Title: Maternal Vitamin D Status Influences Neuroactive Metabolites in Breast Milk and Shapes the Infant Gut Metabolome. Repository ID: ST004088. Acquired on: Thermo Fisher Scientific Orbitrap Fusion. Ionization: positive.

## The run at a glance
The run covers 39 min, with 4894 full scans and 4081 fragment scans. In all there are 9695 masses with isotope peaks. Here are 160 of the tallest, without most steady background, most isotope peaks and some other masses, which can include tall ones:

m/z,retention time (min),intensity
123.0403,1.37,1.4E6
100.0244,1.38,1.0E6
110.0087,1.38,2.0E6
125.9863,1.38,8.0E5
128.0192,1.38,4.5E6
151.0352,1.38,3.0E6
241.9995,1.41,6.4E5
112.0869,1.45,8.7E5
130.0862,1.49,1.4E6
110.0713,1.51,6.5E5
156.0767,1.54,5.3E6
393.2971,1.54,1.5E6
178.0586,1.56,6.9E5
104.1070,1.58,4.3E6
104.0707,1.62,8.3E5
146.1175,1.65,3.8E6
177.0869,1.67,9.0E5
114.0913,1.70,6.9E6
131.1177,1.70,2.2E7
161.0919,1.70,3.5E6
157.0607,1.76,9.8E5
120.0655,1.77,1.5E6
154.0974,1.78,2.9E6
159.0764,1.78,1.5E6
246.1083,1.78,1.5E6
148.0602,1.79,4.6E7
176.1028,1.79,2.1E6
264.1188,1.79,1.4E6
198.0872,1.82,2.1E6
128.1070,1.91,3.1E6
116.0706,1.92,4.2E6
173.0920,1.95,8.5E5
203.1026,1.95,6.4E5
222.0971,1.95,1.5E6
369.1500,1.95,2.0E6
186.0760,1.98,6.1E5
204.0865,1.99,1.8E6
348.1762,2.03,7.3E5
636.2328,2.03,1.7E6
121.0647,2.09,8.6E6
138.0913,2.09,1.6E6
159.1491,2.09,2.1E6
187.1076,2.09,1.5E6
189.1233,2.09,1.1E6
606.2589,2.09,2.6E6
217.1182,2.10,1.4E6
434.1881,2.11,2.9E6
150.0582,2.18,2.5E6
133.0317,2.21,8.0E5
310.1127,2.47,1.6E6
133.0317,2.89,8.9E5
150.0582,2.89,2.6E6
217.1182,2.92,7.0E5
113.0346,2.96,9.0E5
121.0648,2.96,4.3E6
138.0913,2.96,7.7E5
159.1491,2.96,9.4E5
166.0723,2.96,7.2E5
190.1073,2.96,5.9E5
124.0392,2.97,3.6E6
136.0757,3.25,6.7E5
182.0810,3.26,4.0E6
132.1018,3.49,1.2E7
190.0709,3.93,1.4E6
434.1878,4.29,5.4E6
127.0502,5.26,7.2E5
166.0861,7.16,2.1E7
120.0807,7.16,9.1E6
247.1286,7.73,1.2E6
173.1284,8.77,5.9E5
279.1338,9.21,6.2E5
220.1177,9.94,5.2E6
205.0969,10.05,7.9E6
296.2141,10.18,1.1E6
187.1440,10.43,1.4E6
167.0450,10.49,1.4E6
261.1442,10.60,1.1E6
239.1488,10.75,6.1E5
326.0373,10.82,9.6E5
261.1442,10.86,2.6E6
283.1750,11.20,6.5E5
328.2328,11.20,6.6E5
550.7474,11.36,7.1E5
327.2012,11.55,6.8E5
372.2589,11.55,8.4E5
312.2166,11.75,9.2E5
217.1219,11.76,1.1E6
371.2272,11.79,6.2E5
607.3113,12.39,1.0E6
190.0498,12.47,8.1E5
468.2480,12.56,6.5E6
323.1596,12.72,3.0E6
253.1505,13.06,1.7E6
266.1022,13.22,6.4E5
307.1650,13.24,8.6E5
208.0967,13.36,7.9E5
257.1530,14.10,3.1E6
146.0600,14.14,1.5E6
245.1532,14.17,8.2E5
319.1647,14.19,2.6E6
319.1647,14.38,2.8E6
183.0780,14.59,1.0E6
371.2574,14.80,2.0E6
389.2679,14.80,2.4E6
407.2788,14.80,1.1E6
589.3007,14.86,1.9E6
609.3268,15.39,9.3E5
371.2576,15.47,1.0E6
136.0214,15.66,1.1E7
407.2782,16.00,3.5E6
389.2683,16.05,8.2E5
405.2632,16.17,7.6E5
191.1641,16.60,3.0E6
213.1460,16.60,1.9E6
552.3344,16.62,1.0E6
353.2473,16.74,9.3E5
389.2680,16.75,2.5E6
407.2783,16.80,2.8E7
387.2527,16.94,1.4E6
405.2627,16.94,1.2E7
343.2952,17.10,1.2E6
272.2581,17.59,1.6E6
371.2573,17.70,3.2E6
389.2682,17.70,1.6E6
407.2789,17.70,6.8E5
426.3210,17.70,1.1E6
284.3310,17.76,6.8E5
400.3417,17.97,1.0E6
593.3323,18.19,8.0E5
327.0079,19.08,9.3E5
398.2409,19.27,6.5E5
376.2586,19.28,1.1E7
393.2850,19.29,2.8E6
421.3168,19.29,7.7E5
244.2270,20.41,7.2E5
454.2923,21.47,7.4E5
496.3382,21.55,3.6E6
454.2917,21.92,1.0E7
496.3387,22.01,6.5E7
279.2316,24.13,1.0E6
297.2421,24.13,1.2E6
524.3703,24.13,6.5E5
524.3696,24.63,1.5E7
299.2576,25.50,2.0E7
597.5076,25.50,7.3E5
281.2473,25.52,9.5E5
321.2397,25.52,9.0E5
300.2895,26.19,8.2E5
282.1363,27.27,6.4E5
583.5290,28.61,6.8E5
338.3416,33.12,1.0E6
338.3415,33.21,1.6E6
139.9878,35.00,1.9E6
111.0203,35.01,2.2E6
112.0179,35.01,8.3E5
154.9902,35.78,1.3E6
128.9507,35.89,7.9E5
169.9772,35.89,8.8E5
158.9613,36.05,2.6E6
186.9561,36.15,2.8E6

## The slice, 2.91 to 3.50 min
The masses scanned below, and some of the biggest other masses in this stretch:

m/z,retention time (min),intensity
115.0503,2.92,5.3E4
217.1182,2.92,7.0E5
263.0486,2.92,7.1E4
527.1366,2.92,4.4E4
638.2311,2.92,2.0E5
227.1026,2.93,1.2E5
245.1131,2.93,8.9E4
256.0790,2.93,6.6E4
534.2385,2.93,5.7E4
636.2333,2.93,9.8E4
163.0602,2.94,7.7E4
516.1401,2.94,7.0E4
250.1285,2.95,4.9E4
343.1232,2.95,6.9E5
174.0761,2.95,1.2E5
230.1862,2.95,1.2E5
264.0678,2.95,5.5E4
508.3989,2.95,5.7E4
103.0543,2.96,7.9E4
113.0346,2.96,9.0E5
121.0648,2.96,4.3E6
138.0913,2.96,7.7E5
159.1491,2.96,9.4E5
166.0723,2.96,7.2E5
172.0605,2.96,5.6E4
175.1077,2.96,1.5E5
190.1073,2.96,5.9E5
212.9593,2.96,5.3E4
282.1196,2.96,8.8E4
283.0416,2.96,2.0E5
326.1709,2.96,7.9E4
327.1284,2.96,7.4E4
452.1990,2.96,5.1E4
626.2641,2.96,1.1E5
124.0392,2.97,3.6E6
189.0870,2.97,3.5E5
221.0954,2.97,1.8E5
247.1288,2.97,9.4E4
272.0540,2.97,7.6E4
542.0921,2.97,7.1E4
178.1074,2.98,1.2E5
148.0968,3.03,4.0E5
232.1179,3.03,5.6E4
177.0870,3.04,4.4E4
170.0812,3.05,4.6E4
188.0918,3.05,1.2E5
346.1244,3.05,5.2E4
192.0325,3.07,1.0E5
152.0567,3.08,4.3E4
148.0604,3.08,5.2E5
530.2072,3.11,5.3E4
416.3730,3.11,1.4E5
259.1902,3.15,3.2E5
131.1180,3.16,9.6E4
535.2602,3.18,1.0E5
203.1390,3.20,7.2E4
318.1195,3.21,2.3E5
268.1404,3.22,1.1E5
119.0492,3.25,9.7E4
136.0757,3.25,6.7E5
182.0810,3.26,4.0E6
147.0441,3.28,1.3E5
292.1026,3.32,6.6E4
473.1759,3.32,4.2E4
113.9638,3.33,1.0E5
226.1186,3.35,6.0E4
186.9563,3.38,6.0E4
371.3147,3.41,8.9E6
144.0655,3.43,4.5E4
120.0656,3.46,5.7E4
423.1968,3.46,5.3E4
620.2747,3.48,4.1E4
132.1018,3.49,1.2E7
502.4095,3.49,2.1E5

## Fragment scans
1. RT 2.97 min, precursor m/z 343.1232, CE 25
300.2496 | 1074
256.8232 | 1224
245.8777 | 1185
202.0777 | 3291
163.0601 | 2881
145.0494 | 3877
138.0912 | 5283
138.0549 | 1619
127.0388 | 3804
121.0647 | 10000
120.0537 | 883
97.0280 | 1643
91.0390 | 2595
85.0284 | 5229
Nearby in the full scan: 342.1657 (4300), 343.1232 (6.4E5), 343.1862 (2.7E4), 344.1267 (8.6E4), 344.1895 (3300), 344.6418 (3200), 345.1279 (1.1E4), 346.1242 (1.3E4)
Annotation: Ion formula C12H23O11+; adduct and structure open. Confidence 0.99. Likely class: Organooxygen compounds.
Peak formulas, by exact mass:
  163.0601 C6H11O5+
  145.0494 C6H9O4+
  127.0388 C6H7O3+
  121.0647 C8H9O+
  97.0280 C5H5O2+
  91.0390 C3H7O3+
  85.0284 C4H5O2+

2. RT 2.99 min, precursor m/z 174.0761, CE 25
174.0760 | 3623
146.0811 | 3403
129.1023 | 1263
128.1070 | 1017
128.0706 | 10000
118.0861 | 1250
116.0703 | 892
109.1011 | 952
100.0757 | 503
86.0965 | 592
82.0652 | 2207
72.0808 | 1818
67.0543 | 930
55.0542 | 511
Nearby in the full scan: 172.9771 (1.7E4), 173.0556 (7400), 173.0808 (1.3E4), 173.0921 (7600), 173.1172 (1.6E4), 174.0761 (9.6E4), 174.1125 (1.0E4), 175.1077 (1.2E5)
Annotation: Ion formula C7H12NO4+; adduct and structure open. Confidence 0.99. Likely class: Carboxylic acids and derivatives.
Peak formulas, by exact mass:
  174.0760 C7H12NO4+ (precursor)
  146.0811 C6H12NO3+ loss of CO
  128.0706 C6H10NO2+ loss of CH2O2
  118.0861 C5H12NO2+ loss of C2O2
  116.0703 C5H10NO2+ loss of C2H2O2
  100.0757 C5H10NO+ loss of C2H2O3
  86.0965 C5H12N+ loss of C2O4
  82.0652 C5H8N+ loss of C2H4O4
  72.0808 C4H10N+
  67.0543 C5H7+
  55.0542 C4H7+
Possible structures for C7H13NO5 [M+H-H2O]+ (probability):
  CC(NC(C(=O)O)C(C)O)C(=O)O: 0.08
  CCC(NC(CO)C(=O)O)C(=O)O: 0.04
  something else: 0.88

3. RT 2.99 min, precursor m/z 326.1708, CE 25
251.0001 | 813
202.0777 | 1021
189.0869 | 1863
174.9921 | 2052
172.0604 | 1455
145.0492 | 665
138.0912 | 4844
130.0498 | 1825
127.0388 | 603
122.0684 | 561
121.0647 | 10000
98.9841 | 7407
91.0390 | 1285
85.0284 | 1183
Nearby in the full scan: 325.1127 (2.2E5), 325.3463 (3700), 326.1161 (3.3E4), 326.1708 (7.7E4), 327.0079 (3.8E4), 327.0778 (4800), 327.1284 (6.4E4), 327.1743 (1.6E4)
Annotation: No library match. Formula: undetermined. Low-mass fragments fit 172.0604 C7H10NO4+, 138.0912 C8H12NO+, 130.0498 C5H8NO3+, 127.0388 C6H7O3+, 121.0647 C8H9O+, 91.0390 C3H7O3+, 85.0284 C4H5O2+.

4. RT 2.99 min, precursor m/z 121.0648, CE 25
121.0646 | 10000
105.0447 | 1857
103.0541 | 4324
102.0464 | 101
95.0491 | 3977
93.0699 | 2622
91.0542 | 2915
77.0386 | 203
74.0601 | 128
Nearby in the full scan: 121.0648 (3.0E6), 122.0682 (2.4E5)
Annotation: Ion formula C8H9O+; adduct and structure open. Confidence 1.00.
Peak formulas, by exact mass:
  121.0646 C8H9O+ (precursor)
  103.0541 C8H7+ loss of H2O
  95.0491 C6H7O+ loss of C2H2
  93.0699 C7H9+ loss of CO
  91.0542 C7H7+ loss of CH2O
  77.0386 C6H5+ loss of C2H4O

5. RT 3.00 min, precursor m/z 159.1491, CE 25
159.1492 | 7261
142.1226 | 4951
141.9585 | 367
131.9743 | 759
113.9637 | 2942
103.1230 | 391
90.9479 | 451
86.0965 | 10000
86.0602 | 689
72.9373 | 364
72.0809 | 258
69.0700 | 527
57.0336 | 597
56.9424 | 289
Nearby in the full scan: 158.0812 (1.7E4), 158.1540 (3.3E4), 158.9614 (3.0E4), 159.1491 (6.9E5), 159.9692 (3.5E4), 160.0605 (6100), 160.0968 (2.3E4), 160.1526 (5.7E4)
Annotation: Level 2: C3:0 Cadaverine | C8H18N2O | [M+H]+ | C(CCN)CCNC(=O)CC.
Peak formulas, by exact mass:
  159.1492 C8H19N2O+ (precursor)
  142.1226 C8H16NO+ loss of NH3
  103.1230 C5H15N2+ loss of C3H4O
  86.0965 C5H12N+ loss of C3H7NO
  86.0602 C4H8NO+ loss of C4H11N
  72.0809 C4H10N+ loss of C4H9NO
  69.0700 C5H9+ loss of C3H10N2O
  57.0336 C3H5O+

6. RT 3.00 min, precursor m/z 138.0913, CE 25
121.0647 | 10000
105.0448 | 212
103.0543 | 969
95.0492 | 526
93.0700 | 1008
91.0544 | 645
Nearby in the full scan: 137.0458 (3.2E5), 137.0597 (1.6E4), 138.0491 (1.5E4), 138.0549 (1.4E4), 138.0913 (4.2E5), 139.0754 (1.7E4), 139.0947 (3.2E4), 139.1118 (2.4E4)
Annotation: Elutes with scan 4, and together they fit one molecule, C8H8O, as [M+H]+ there and [M+NH4]+ here. That would make the ion C8H12NO+.
Peak formulas, by exact mass:
  121.0647 C8H9O+ loss of NH3
  103.0543 C8H7+ loss of H2O + NH3
  95.0492 C6H7O+ loss of C2H5N
  93.0700 C7H9+ loss of CH3NO
  91.0544 C7H7+ loss of CH5NO

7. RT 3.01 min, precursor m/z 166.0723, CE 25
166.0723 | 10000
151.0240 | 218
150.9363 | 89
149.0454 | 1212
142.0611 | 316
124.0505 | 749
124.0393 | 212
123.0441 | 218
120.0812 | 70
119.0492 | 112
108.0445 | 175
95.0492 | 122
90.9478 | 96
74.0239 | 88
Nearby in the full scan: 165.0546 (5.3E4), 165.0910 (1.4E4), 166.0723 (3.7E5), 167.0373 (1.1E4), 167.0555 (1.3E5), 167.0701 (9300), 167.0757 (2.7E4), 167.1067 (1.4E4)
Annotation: Ion C6H8N5O+, likely [M+H]+ of C6H7N5O; structure open. Confidence 0.96. Likely class: Imidazopyrimidines.
Peak formulas, by exact mass:
  166.0723 C6H8N5O+ (precursor)
  149.0454 C6H5N4O+ loss of NH3
  124.0505 C5H6N3O+ loss of CH2N2
Possible structures for C6H7N5O [M+H]+ (probability):
  7-MeG, Cn1cnc2nc(N)nc(O)c21: 0.31
  1-Methylguanine, Cn1c(N)nc2nc[nH]c2c1=O: 0.09
  9-Methylguanine, Cn1cnc2c(O)nc(N)nc21: 0.04
  something else: 0.56

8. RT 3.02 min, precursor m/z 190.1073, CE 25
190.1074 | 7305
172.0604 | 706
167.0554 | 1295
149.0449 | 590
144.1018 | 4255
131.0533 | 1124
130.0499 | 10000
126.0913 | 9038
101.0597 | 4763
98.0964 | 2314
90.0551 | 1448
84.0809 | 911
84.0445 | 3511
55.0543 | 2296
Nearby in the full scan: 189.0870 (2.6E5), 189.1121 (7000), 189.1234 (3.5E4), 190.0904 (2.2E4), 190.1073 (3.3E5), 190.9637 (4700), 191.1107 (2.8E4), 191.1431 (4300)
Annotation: Ion formula C8H16NO4+; adduct and structure open. Confidence 1.00. Likely class: Carboxylic acids and derivatives.
Peak formulas, by exact mass:
  190.1074 C8H16NO4+ (precursor)
  144.1018 C7H14NO2+ loss of CH2O2
  130.0499 C5H8NO3+ loss of C3H8O
  126.0913 C7H12NO+ loss of CH2O2 + H2O
  101.0597 C5H9O2+ loss of C3H7NO2
  98.0964 C6H12N+ loss of C2H4O4
  90.0551 C3H8NO2+
  84.0809 C5H10N+
  84.0445 C4H6NO+
  55.0543 C4H7+

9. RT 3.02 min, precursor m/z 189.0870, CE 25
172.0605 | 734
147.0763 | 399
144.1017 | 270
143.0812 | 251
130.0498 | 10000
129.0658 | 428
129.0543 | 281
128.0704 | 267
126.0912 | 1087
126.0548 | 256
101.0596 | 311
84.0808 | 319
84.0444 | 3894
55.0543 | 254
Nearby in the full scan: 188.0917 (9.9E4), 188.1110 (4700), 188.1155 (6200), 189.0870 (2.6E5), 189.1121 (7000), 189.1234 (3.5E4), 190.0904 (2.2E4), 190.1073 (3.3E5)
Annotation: Putatively Aceglutamide (C7H12N2O4, [M+H]+): CC(=O)NC(CCC(N)=O)C(=O)O A positional isomer or stereoisomer could give the same spectrum. (Organic acids and derivatives / Carboxylic acids and derivatives).
Peak formulas, by exact mass:
  172.0605 C7H10NO4+ loss of NH3
  147.0763 C5H11N2O3+ loss of C2H2O
  143.0812 C6H11N2O2+ loss of CH2O2
  130.0498 C5H8NO3+ loss of C2H5NO
  129.0658 C5H9N2O2+ loss of C2H4O2
  84.0444 C4H6NO+

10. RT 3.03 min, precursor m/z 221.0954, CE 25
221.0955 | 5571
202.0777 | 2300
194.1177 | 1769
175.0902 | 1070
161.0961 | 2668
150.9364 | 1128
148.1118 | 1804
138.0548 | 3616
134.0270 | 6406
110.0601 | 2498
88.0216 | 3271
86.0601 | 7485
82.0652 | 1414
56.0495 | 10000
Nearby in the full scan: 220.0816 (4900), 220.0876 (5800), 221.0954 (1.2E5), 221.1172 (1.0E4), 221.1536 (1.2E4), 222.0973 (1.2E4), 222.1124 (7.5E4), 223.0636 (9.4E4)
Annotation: Tentative composition C8H17N2O3S+. Confidence 0.88.
Peak formulas, by exact mass:
  221.0955 C8H17N2O3S+ (precursor)
  175.0902 C7H15N2OS+ loss of CH2O2
  138.0548 C7H8NO2+
  134.0270 C4H8NO2S+ loss of C4H9NO
  110.0601 C6H8NO+
  88.0216 C3H6NS+
  86.0601 C4H8NO+
  82.0652 C5H8N+
  56.0495 C3H6N+
Possible structures for C8H16N2O3S [M+H]+ (probability):
  2-amino-4-(2-amino-3-oxobutyl)sulfanylbutanoic acid, CC(=O)C(N)CSCCC(N)C(=O)O: 0.15
  S-(2-acetamidoethyl)-homocysteine, CC(=O)NCCSCCC(N)C(=O)O: 0.04
  something else: 0.81

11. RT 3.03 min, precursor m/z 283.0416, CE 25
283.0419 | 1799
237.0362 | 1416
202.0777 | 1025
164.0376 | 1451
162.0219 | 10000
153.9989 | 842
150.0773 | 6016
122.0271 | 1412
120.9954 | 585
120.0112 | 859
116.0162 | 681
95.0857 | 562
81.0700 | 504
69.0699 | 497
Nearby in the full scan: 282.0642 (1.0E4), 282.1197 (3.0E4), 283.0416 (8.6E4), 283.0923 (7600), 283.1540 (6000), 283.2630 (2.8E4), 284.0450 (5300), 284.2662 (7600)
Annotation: Likely n-monoacetylcystine, CC(=O)NC(CSSCC(N)C(=O)O)C(=O)O (C8H14N2O5S2, [M+H]+). Confidence 0.71. Likely class: Carboxylic acids and derivatives.
Peak formulas, by exact mass:
  283.0419 C8H15N2O5S2+ (precursor)
  237.0362 C7H13N2O3S2+ loss of CH2O2
  164.0376 C5H10NO3S+
  162.0219 C5H8NO3S+
  153.9989 C3H8NO2S2+
  122.0271 C3H8NO2S+
  120.9954 C3H5O3S+
  120.0112 C3H6NO2S+
  116.0162 C4H6NOS+
  95.0857 C7H11+
  81.0700 C6H9+
  69.0699 C5H9+
Possible structures for C8H14N2O5S2 [M+H]+ (probability):
  n-monoacetylcystine, CC(=O)NC(CSSCC(N)C(=O)O)C(=O)O: 0.71
  something else: 0.29

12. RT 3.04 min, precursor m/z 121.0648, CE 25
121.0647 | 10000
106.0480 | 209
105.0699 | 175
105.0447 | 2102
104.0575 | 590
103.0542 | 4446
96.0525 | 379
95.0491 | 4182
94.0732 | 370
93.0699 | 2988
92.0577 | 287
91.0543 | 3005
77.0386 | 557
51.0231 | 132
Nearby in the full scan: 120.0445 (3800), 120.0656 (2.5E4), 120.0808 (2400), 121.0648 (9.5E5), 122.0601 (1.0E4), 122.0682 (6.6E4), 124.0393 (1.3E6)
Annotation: Ion formula C8H9O+; adduct and structure open. Confidence 1.00.
Peak formulas, by exact mass:
  121.0647 C8H9O+ (precursor)
  103.0542 C8H7+ loss of H2O
  95.0491 C6H7O+ loss of C2H2
  93.0699 C7H9+ loss of CO
  91.0543 C7H7+ loss of CH2O
  77.0386 C6H5+ loss of C2H4O

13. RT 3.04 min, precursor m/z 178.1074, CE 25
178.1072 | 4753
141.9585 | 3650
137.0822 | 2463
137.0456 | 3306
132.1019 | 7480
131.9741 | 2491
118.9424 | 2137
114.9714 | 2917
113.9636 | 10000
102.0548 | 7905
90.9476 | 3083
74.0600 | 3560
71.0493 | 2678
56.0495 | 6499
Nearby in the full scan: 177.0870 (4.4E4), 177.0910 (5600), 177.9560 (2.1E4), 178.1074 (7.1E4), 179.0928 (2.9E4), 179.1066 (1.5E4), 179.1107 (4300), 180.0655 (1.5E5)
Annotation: Ion C7H16NO4+, likely [M+H]+ of C7H15NO4; structure open.

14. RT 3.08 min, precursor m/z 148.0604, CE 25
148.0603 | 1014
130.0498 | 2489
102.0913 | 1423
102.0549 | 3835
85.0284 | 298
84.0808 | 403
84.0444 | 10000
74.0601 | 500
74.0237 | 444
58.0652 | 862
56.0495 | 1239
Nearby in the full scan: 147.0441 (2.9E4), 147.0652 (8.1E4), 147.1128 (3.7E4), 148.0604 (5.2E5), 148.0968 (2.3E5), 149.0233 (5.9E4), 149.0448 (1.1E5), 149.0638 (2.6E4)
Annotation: [M+H]+, C5H9NO4, NC(CCC(=O)O)C(=O)O, glutamic acid [level 2] A positional isomer or stereoisomer could give the same spectrum.
Peak formulas, by exact mass:
  148.0603 C5H10NO4+ (precursor)
  130.0498 C5H8NO3+ loss of H2O
  102.0549 C4H8NO2+ loss of CH2O2
  85.0284 C4H5O2+ loss of CH5NO2
  84.0444 C4H6NO+ loss of CH2O2 + H2O
  56.0495 C3H6N+ loss of C2H4O4

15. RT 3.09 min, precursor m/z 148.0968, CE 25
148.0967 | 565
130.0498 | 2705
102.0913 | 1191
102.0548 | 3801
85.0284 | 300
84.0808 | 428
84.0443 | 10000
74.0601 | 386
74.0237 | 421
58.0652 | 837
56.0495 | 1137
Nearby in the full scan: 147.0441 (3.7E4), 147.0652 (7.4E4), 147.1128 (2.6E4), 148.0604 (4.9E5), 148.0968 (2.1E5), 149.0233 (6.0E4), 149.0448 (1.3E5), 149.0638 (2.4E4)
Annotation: Ion formula C6H14NO3+; adduct and structure open. Confidence 1.00. Likely class: Carboxylic acids and derivatives.
Peak formulas, by exact mass:
  148.0967 C6H14NO3+ (precursor)
  102.0913 C5H12NO+ loss of CH2O2
  102.0548 C4H8NO2+ loss of C2H6O
  84.0808 C5H10N+ loss of CH2O2 + H2O
  84.0443 C4H6NO+
  74.0237 C2H4NO2+ loss of C4H10O
  58.0652 C3H8N+ loss of C3H6O3
  56.0495 C3H6N+ loss of C3H8O3

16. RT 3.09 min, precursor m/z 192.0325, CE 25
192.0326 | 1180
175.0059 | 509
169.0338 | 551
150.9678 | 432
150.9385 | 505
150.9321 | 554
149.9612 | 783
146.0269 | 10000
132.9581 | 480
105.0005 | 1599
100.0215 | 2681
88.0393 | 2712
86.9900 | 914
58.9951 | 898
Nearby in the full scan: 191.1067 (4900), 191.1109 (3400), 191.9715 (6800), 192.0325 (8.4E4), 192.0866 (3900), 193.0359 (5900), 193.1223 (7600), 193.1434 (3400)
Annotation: Ion C6H10NO4S+, likely [M+H]+ of C6H9NO4S; structure open. Confidence 0.98. Likely class: Carboxylic acids and derivatives.
Peak formulas, by exact mass:
  192.0326 C6H10NO4S+ (precursor)
  175.0059 C6H7O4S+ loss of NH3
  146.0269 C5H8NO2S+ loss of CH2O2
  132.9581 C3HO4S+ loss of C3H9N
  105.0005 C3H5O2S+ loss of C3H5NO2
  100.0215 C4H6NS+ loss of C2H4O4
  88.0393 C3H6NO2+
  86.9900 C3H3OS+
  58.9951 C2H3S+
Possible structures for C6H9NO4S [M+H]+ (probability):
  2-methyl-1,3-thiazolidine-2,4-dicarboxylic acid, CC1(C(=O)O)NC(C(=O)O)CS1: 0.50
  2-(carboxymethyl)-1,3-thiazolidine-4-carboxylic acid, O=C(O)CC1NC(C(=O)O)CS1: 0.08
  2-methyl-1,3-thiazolidine-2,5-dicarboxylic acid, CC1(C(=O)O)NCC(C(=O)O)S1: 0.05
  thiomorpholine-3,5-dicarboxylic acid, O=C(O)C1CSCC(C(=O)O)N1: 0.04
  something else: 0.33

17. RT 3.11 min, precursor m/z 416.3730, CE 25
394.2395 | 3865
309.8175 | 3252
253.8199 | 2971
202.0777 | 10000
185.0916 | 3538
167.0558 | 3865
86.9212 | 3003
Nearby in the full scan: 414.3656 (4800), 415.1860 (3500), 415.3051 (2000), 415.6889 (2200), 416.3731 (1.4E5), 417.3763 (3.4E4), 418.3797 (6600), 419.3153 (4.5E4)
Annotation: Tentative composition C24H50NO4+. Some main peaks are unassigned, so the spectrum may be mixed.

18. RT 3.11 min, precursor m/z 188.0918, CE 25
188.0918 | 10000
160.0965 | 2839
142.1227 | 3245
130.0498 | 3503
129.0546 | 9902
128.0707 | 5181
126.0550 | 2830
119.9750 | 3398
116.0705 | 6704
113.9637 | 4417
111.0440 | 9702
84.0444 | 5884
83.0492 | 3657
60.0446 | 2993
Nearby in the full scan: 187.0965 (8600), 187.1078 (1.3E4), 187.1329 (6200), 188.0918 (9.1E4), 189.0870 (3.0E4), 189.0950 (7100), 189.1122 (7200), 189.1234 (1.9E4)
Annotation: Ion formula C8H14NO4+; adduct and structure open. Confidence 0.93.
Peak formulas, by exact mass:
  188.0918 C8H14NO4+ (precursor)
  160.0965 C7H14NO3+ loss of CO
  130.0498 C5H8NO3+ loss of C3H6O
  129.0546 C6H9O3+ loss of C2H5NO
  128.0707 C6H10NO2+ loss of C2H4O2
  126.0550 C6H8NO2+ loss of C2H6O2
  116.0705 C5H10NO2+ loss of C3H4O2
  111.0440 C6H7O2+ loss of C2H7NO2
  84.0444 C4H6NO+
  83.0492 C5H7O+
  60.0446 C2H6NO+

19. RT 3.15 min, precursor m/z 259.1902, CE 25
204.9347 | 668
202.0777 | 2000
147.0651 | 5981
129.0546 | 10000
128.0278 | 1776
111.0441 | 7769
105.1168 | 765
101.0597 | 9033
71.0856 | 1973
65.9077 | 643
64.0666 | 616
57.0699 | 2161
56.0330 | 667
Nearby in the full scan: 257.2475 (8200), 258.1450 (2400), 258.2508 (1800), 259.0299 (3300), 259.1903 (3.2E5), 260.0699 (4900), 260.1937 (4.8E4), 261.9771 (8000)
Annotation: [M+H]+ of C14H26O4; probably Mono(2-ethylhexyl) adipate, CCCCC(CC)COC(=O)CCCCC(=O)O or a near isomer. Confidence 0.81.
Peak formulas, by exact mass:
  147.0651 C6H11O4+
  129.0546 C6H9O3+
  111.0441 C6H7O2+
  101.0597 C5H9O2+
  71.0856 C5H11+
  57.0699 C4H9+
Possible structures for C14H26O4 [M+H]+ (probability):
  Mono(2-ethylhexyl) adipate, CCCCC(CC)COC(=O)CCCCC(=O)O: 0.20
  Diisobutyl adipate, CC(C)COC(=O)CCCCC(=O)OCC(C)C: 0.04
  something else: 0.76

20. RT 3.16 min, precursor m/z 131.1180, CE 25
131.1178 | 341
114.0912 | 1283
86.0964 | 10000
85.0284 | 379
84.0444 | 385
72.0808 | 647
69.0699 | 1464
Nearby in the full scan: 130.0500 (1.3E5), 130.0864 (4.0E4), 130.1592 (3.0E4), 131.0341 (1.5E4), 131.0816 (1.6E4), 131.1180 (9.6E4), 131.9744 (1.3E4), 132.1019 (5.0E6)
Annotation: Ion formula C6H15N2O+; adduct and structure open. Confidence 1.00. Likely class: Carboxylic acids and derivatives.
Peak formulas, by exact mass:
  131.1178 C6H15N2O+ (precursor)
  114.0912 C6H12NO+ loss of NH3
  86.0964 C5H12N+ loss of CH3NO
  72.0808 C4H10N+ loss of C2H5NO
  69.0699 C5H9+ loss of CH6N2O
Possible structures for C6H14N2O [M+H]+ (probability):
  N-(5-aminopentyl)formamide, NCCCCCNC=O: 0.16
  something else: 0.84

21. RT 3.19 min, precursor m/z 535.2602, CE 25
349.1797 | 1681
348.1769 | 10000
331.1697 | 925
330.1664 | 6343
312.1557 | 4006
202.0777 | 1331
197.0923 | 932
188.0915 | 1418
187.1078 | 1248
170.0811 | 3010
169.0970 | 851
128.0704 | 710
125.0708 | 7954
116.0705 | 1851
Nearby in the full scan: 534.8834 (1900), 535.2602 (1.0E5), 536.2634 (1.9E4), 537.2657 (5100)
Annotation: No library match. Formula: undetermined. Low-mass fragments fit 170.0811 C8H12NO3+, 169.0970 C8H13N2O2+, 128.0704 C6H10NO2+, 125.0708 C6H9N2O+, 116.0705 C5H10NO2+.

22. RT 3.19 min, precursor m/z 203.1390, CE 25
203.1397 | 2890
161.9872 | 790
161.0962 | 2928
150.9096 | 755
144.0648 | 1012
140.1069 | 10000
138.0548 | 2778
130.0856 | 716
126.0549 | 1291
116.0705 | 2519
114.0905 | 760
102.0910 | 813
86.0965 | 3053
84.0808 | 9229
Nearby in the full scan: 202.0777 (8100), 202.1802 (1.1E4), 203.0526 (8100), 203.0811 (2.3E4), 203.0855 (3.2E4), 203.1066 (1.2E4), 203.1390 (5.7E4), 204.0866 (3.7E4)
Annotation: Ion formula C9H19N2O3+; adduct and structure open. Confidence 0.95.
Peak formulas, by exact mass:
  203.1397 C9H19N2O3+ (precursor)
  144.0648 C6H10NO3+ loss of C3H9N
  140.1069 C8H14NO+ loss of CH5NO2
  130.0856 C6H12NO2+ loss of C3H7NO
  126.0549 C6H8NO2+
  116.0705 C5H10NO2+ loss of C4H9NO
  114.0905 C6H12NO+ loss of C3H7NO2
  102.0910 C5H12NO+
  86.0965 C5H12N+
  84.0808 C5H10N+
Possible structures for C9H18N2O3 [M+H]+ (probability):
  N6-Propionyl-lysine, CCC(=O)NCCCCC(N)C(=O)O: 0.20
  N(6)-acetonyllysine, CC(=O)CNCCCCC(N)C(=O)O: 0.06
  something else: 0.74

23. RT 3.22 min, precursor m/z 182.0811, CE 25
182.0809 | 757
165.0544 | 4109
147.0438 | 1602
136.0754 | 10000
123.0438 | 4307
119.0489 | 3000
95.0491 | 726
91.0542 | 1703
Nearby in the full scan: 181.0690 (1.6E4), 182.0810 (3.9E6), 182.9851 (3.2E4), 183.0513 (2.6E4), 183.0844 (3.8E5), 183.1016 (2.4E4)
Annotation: Ion formula C9H12NO3+; adduct and structure open. Confidence 1.00. Likely class: Carboxylic acids and derivatives.
Peak formulas, by exact mass:
  182.0809 C9H12NO3+ (precursor)
  165.0544 C9H9O3+ loss of NH3
  147.0438 C9H7O2+ loss of H2O + NH3
  136.0754 C8H10NO+ loss of CH2O2
  123.0438 C7H7O2+ loss of C2H5NO
  119.0489 C8H7O+ loss of CH5NO2
  95.0491 C6H7O+ loss of C3H5NO2
  91.0542 C7H7+ loss of C2H5NO3

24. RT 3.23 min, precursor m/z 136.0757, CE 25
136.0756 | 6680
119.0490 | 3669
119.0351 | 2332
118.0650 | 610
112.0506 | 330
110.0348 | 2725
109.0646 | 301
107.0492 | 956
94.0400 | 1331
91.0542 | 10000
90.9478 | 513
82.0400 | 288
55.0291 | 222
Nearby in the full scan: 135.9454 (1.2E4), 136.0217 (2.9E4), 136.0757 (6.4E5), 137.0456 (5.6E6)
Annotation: Elutes with scan 23, which has this ion among its fragments, so it may be a piece broken off in the ion source. Going by this scan only: Ion formula C8H10NO+; adduct and structure open. May be an in-source fragment. Confidence 1.00.
Peak formulas, by exact mass:
  136.0756 C8H10NO+ (precursor)
  119.0490 C8H7O+ loss of NH3
  118.0650 C8H8N+ loss of H2O
  107.0492 C7H7O+ loss of CH3N
  91.0542 C7H7+ loss of CH3NO

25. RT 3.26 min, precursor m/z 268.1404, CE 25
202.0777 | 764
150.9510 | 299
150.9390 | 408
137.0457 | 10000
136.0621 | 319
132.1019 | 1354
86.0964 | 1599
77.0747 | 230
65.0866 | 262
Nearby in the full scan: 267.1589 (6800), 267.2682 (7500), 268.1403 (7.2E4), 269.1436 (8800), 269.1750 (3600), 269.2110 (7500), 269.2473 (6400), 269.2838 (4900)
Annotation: Ion C11H18N5O3+, likely [M+H]+ of C11H17N5O3; structure open. Confidence 0.89. Likely class: Carboxylic acids and derivatives.
Peak formulas, by exact mass:
  137.0457 C5H5N4O+
  132.1019 C6H14NO2+
  86.0964 C5H12N+

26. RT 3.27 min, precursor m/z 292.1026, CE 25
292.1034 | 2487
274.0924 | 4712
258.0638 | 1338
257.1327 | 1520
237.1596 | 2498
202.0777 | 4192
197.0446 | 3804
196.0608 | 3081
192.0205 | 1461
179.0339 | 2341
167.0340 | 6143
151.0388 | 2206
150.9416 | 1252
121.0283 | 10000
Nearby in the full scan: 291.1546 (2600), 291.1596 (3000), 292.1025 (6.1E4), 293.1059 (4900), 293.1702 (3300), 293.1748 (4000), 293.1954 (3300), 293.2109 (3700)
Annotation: Ion formula C11H18NO8+; adduct and structure open. Confidence 1.00.
Peak formulas, by exact mass:
  292.1034 C11H18NO8+ (precursor)
  274.0924 C11H16NO7+ loss of H2O
  197.0446 C9H9O5+
  196.0608 C9H10NO4+
  179.0339 C9H7O4+
  167.0340 C8H7O4+
  151.0388 C8H7O3+
  121.0283 C7H5O2+

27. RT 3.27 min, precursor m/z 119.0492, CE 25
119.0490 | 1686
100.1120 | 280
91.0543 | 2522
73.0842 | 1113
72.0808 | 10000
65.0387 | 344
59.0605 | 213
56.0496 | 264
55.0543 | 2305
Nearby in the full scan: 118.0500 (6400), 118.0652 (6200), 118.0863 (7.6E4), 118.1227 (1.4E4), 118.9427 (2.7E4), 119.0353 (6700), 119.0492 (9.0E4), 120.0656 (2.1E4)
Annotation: Elutes with scan 23, whose fragments include this mass, so it may be a piece formed before the scan. Without that clue: Tentative composition C8H7O+. May be an in-source fragment. Some main peaks are unassigned, so the spectrum may be mixed.

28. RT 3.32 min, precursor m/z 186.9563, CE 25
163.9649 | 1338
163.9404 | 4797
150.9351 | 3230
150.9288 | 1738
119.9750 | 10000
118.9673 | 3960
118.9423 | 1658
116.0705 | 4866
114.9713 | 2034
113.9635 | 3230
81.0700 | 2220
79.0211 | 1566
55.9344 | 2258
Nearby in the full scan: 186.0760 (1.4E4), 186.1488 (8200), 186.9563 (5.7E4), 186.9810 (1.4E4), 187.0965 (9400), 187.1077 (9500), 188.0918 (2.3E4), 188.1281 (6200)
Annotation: Reads as inorganic or metal-containing ion. Confidence 0.80.

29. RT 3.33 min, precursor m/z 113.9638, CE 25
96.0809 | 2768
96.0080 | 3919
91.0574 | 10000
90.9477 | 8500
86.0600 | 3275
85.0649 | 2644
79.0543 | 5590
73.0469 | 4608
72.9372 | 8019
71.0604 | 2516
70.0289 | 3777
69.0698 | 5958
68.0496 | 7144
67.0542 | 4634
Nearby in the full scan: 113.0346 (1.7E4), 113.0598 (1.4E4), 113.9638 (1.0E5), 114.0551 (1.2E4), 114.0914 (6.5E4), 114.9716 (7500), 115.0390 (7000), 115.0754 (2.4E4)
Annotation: Reads as iron adduct ion (FeC2H4NO+). Confidence 0.90.

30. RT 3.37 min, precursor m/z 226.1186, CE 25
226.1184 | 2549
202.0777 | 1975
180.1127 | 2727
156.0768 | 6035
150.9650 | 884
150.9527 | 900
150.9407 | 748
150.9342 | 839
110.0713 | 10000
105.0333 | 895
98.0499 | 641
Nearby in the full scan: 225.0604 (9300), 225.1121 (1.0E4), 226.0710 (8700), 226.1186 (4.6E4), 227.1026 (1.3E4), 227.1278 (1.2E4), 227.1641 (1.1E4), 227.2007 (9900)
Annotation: Ion C10H16N3O3+, likely [M+H]+ of C10H15N3O3; structure open. Confidence 0.98. Likely class: Carboxylic acids and derivatives.
Peak formulas, by exact mass:
  226.1184 C10H16N3O3+ (precursor)
  180.1127 C9H14N3O+ loss of CH2O2
  156.0768 C6H10N3O2+ loss of C4H6O
  110.0713 C5H8N3+
  105.0333 C7H5O+

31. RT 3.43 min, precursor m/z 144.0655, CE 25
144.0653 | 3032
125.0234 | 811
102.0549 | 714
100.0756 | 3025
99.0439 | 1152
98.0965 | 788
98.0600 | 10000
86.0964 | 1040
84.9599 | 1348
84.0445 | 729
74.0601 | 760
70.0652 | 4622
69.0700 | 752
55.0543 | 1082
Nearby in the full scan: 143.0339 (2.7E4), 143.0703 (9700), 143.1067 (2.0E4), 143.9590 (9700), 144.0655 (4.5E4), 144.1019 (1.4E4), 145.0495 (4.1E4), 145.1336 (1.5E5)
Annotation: Ion formula C6H10NO3+; adduct and structure open. Confidence 1.00.
Peak formulas, by exact mass:
  144.0653 C6H10NO3+ (precursor)
  102.0549 C4H8NO2+ loss of C2H2O
  100.0756 C5H10NO+ loss of CO2
  99.0439 C5H7O2+ loss of CH3NO
  98.0600 C5H8NO+ loss of CH2O2
  84.0445 C4H6NO+ loss of C2H4O2
  74.0601 C3H8NO+ loss of C3H2O2
  70.0652 C4H8N+ loss of C2H2O3
  69.0700 C5H9+ loss of CHNO3
  55.0543 C4H7+ loss of C2H3NO3

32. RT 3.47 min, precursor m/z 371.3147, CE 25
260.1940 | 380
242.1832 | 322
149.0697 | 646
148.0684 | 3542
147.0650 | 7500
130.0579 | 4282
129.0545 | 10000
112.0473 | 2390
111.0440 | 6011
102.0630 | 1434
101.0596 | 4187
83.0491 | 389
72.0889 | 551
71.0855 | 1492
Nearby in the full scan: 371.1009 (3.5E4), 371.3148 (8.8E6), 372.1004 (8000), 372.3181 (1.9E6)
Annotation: [M+H]+ of C22H42O4; best candidate, uncertain: Di(2-ethylhexyl) adipate, CCCCC(CC)COC(=O)CCCCC(=O)OCC(CC)CCCC. Confidence 0.69.
Peak formulas, by exact mass:
  147.0650 C6H11O4+
  129.0545 C6H9O3+
  111.0440 C6H7O2+
  101.0596 C5H9O2+
  71.0855 C5H11+
Possible structures for C22H42O4 [M+H]+ (probability):
  Di(2-ethylhexyl) adipate, CCCCC(CC)COC(=O)CCCCC(=O)OCC(CC)CCCC: 0.69
  something else: 0.31

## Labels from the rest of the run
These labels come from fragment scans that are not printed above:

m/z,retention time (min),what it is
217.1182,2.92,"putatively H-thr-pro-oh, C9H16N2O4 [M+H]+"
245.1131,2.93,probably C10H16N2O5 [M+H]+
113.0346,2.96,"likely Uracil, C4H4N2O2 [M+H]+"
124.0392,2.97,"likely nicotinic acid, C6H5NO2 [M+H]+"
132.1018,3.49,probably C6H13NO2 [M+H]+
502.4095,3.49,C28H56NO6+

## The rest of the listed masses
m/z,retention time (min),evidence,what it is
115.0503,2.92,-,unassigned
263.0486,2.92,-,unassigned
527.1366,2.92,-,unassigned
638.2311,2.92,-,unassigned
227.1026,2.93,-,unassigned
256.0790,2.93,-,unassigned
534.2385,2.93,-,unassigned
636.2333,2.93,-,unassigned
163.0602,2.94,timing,probably an in-source fragment of the molecule that gives 343.1232 (C12H23O11+)
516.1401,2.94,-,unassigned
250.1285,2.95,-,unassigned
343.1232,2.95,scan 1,C12H23O11+
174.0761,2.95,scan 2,C7H12NO4+
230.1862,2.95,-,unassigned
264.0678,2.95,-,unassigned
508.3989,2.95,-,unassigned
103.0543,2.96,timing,probably [M+H-H2O]+ of the molecule that gives 121.0648 (C8H8O)
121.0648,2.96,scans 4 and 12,"C8H9O+, which with 138.0913 and 103.0543 fits [M+H]+ of C8H8O"
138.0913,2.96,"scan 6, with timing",probably [M+NH4]+ of the molecule that gives 121.0648 (C8H8O)
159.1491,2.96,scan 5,"putatively C3:0 Cadaverine, C8H18N2O [M+H]+"
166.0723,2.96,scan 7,probably C6H7N5O [M+H]+
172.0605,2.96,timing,probably [M+H-NH3]+ of the molecule that gives 189.0870 (putatively Aceglutamide)
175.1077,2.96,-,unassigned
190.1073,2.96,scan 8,C8H16NO4+
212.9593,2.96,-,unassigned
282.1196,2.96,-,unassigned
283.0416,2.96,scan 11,"likely n-monoacetylcystine, C8H14N2O5S2 [M+H]+"
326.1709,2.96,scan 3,unassigned
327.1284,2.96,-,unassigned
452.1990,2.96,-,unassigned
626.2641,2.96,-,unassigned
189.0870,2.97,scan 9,"putatively Aceglutamide, C7H12N2O4 [M+H]+"
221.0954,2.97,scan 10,tentatively C8H17N2O3S+
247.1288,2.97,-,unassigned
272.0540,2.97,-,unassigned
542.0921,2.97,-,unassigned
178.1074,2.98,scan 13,probably C7H15NO4 [M+H]+
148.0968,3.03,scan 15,C6H14NO3+
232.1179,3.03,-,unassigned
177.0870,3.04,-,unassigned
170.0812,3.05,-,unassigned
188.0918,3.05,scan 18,C8H14NO4+
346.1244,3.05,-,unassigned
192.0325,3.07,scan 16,probably C6H9NO4S [M+H]+
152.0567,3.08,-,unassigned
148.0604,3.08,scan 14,"putatively glutamic acid, C5H9NO4 [M+H]+"
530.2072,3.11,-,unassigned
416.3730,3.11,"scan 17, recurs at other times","tentatively C24H50NO4+ (the spectrum may be mixed) (perhaps background, or a peak's tail)"
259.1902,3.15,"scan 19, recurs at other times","likely Mono(2-ethylhexyl) adipate or an isomer, C14H26O4 [M+H]+, usually a lab contaminant (perhaps background, or a peak's tail)"
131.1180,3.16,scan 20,C6H15N2O+
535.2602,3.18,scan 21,unassigned
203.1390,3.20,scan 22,C9H19N2O3+
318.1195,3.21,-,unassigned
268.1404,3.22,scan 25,probably C11H17N5O3 [M+H]+
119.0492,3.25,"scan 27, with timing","C8H7O+, probably an in-source fragment of the molecule that gives 182.0810 (C9H12NO3+)"
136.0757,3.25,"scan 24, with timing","C8H10NO+, probably an in-source fragment of the molecule that gives 182.0810 (C9H12NO3+)"
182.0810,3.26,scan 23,C9H12NO3+
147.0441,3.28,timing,probably an in-source fragment of the molecule that gives 182.0810 (C9H12NO3+)
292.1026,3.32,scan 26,C11H18NO8+
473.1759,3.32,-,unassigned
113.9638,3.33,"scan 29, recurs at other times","probably an iron adduct ion (perhaps background, or a peak's tail)"
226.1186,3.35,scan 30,probably C10H15N3O3 [M+H]+
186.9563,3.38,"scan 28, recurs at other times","probably an inorganic or metal-containing ion (perhaps background, or a peak's tail)"
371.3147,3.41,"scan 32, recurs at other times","tentatively Di(2-ethylhexyl) adipate, C22H42O4 [M+H]+, usually a lab contaminant (perhaps background, or a peak's tail)"
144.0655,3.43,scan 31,C6H10NO3+
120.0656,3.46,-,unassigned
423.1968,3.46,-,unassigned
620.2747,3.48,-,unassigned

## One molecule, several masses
- At 2.96 min, 3 masses probably come from one molecule, C8H8O: 121.0648 [M+H]+, 138.0913 [M+NH4]+ and 103.0543 [M+H-H2O]+.
- At 2.97 min, 2 masses probably come from one molecule, putatively Aceglutamide (C7H12N2O4): 189.0870 [M+H]+ and 172.0605 [M+H-NH3]+.